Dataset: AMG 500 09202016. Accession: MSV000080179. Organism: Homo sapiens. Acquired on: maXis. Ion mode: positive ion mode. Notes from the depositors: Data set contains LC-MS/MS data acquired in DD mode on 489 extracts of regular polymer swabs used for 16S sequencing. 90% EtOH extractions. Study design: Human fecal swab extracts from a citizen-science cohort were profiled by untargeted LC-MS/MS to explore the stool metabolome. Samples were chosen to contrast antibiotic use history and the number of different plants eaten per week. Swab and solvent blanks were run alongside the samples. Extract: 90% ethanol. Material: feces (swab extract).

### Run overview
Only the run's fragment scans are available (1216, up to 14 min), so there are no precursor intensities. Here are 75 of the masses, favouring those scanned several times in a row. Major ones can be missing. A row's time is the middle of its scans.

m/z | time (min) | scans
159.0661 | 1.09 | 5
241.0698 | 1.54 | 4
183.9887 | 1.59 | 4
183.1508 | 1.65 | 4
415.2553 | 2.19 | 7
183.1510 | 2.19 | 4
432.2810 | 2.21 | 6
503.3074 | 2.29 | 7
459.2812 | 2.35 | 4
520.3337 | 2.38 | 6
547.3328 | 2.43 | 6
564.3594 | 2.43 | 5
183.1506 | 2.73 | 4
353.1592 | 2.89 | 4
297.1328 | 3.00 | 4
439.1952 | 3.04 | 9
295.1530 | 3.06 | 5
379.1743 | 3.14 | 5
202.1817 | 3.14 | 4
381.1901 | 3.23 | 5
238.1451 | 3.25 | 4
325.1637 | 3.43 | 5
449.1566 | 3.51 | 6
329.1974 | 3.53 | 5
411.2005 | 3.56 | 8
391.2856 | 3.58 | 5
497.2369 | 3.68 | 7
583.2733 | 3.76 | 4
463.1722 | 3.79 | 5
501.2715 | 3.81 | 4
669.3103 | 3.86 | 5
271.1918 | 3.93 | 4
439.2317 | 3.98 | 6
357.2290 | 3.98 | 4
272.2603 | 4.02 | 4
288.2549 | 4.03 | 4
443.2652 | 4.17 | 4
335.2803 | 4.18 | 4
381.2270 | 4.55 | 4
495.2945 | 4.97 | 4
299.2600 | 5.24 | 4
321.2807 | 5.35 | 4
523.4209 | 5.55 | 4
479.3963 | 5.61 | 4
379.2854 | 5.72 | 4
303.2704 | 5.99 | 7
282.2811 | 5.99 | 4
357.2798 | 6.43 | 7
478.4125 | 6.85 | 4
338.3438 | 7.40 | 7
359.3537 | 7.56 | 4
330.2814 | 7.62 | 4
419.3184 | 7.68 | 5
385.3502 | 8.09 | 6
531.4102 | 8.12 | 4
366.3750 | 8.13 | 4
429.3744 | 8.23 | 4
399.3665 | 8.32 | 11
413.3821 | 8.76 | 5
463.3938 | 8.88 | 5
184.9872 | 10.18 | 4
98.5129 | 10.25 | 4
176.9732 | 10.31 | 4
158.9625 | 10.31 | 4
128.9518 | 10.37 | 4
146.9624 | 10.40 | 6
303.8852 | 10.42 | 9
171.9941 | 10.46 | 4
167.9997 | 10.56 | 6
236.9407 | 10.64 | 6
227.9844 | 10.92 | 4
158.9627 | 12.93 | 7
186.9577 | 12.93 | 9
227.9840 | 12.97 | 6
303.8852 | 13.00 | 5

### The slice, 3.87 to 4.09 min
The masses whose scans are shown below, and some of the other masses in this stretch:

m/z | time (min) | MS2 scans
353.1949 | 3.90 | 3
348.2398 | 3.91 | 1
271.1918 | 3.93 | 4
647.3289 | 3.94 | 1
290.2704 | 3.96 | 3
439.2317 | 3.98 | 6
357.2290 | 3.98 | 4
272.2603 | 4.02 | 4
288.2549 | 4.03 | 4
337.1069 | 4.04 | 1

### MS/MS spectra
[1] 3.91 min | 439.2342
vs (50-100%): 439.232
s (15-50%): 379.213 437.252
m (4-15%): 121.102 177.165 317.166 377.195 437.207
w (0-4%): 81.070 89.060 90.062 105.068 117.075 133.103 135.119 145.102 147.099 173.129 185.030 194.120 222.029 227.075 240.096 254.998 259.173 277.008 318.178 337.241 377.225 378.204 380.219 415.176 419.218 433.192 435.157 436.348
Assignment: Losses from the precursor: C2H4O2 to 379.213, C6H12O6 to 259.173. Low-mass fragments fit 89.060 C4H9O2+, 81.070 C6H9+. No formula scored well. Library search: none.

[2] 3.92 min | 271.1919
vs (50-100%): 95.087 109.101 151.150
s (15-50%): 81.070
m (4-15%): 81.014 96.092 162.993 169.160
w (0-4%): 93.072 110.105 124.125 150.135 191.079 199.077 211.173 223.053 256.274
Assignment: The ion is C15H27O4+. This scan alone may not settle the call.

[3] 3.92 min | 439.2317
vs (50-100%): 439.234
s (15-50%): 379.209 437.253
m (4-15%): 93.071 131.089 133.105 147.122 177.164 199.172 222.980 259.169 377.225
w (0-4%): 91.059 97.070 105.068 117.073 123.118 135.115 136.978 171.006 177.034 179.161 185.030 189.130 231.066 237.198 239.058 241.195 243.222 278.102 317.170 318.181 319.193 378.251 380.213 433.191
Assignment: Losses from the precursor: C2H4O2 to 379.209, C6H12O6 to 259.169. No formula scored well. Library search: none.

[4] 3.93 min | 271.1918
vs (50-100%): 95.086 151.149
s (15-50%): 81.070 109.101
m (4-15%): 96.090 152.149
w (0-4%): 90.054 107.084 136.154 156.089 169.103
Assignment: Ion C15H27O4+, likely [M+H]+ of C15H26O4; structure open. This scan alone may not settle the call. Estimated probability 0.84.
Annotated peaks:
81.070 = C6H9+ loss of C9H18O4
95.086 = C7H11+ loss of C8H16O4
109.101 = C8H13+ loss of C7H14O4

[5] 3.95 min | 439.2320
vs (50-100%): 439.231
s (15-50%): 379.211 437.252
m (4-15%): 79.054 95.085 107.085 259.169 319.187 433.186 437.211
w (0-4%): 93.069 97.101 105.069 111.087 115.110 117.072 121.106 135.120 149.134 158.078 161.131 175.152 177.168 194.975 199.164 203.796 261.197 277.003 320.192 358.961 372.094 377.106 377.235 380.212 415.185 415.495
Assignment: Tentative composition C21H36NaO8+. This scan alone may not settle the call. Estimated probability 0.78.
Annotated peaks:
79.054 = C6H7+
93.069 = C7H9+
95.085 = C7H11+
97.101 = C7H13+
105.069 = C8H9+
107.085 = C8H11+
319.187 = C17H28NaO4+ loss of C4H8O4
379.211 = C21H31O6+
439.231 = C21H36NaO8+ precursor

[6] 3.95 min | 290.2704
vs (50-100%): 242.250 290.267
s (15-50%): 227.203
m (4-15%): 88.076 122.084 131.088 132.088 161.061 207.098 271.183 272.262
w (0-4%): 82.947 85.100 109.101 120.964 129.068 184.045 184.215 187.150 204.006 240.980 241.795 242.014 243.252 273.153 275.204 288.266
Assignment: The ion is C16H36NO3+. This scan alone may not settle the call.

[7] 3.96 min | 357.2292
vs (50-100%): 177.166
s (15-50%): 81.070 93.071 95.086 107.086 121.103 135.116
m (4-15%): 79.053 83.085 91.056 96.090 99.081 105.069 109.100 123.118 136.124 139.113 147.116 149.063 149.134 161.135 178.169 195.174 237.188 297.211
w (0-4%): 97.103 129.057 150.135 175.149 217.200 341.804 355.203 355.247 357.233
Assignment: Tentative composition C19H33O6+. This scan alone may not settle the call.

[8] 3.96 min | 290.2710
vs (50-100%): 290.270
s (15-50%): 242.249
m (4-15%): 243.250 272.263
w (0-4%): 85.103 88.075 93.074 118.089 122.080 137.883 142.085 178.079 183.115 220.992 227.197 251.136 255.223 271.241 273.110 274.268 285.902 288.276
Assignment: The ion is C16H36NO3+. This scan alone may not settle the call. Estimated probability 0.94.
Annotated peaks:
122.080 = C4H12NO3+ loss of C12H24
242.249 = C15H32NO+ loss of CH4O2
290.270 = C16H36NO3+ precursor

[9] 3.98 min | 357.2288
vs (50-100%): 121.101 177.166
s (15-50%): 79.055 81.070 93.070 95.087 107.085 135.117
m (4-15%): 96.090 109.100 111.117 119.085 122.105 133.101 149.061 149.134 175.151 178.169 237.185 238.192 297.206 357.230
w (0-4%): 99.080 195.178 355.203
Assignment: Ion C19H33O6+, likely [M+H]+ of C19H32O6; structure open. Estimated probability 0.96.
Annotated peaks:
79.055 = C6H7+
81.070 = C6H9+
93.070 = C7H9+
107.085 = C8H11+
109.100 = C8H13+
111.117 = C8H15+
119.085 = C9H11+
121.101 = C9H13+
133.101 = C10H13+
135.117 = C10H15+
237.185 = C15H25O2+ loss of C4H8O4
297.206 = C17H29O4+ loss of C2H4O2
357.230 = C19H33O6+ precursor

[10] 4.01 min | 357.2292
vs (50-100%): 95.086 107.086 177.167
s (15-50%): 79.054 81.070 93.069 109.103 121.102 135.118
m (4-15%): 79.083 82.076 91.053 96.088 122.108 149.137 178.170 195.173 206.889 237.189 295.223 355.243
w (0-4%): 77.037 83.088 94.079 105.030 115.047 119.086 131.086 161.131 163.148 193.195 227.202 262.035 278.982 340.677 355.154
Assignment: Tentative composition C19H33O6+. This scan alone may not settle the call. Estimated probability 0.81.
Annotated peaks:
79.054 = C6H7+
81.070 = C6H9+
93.069 = C7H9+
95.086 = C7H11+
107.086 = C8H11+
121.102 = C9H13+
195.173 = C13H23O+ loss of C6H10O5

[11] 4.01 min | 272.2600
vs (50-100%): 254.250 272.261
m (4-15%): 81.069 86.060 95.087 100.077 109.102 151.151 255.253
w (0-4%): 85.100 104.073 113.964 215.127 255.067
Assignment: Losses from the precursor: H2O to 254.250. Low-mass fragments fit 86.060 C4H8NO+. No formula scored well. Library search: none.

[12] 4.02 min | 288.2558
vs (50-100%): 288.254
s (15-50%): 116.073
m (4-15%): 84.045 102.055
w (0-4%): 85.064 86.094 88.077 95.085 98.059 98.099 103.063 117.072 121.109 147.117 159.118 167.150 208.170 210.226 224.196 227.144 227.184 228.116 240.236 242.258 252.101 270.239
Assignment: Low-mass fragments fit 84.045 C4H6NO+. No formula scored well. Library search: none.

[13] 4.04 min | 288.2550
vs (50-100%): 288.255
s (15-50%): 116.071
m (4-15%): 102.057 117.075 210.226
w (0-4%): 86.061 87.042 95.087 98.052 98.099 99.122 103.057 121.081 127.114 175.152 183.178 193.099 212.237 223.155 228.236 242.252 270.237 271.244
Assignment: Tentative composition C16H34NO3+. This scan alone may not settle the call.

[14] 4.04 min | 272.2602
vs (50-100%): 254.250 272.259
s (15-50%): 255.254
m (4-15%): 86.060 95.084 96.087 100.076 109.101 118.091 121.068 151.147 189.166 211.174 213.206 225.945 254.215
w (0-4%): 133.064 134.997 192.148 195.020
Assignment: Tentative composition C16H34NO2+. This scan alone may not settle the call.

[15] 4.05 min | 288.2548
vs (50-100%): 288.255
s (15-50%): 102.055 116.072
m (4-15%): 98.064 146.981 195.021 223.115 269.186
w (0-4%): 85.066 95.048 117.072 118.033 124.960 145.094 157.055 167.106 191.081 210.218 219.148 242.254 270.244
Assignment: Tentative composition C16H34NO3+. This scan alone may not settle the call.

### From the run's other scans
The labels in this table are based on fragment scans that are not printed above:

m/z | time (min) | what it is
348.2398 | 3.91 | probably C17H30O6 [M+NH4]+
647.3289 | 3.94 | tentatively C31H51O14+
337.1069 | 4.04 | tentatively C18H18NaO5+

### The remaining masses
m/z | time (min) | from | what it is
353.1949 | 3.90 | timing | probably [M+Na]+ of the molecule that gives 348.2398 (C17H30O6)
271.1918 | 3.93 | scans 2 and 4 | probably C15H26O4 [M+H]+
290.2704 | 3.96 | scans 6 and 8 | probably C16H36NO3+
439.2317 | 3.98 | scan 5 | tentatively C21H36NaO8+
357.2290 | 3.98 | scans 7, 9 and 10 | probably C19H32O6 [M+H]+
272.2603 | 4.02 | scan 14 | tentatively C16H34NO2+
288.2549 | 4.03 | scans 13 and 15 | tentatively C16H34NO3+

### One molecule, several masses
- At 3.91 min, 2 masses probably come from one molecule, C17H30O6: 348.2398 [M+NH4]+ and 353.1949 [M+Na]+.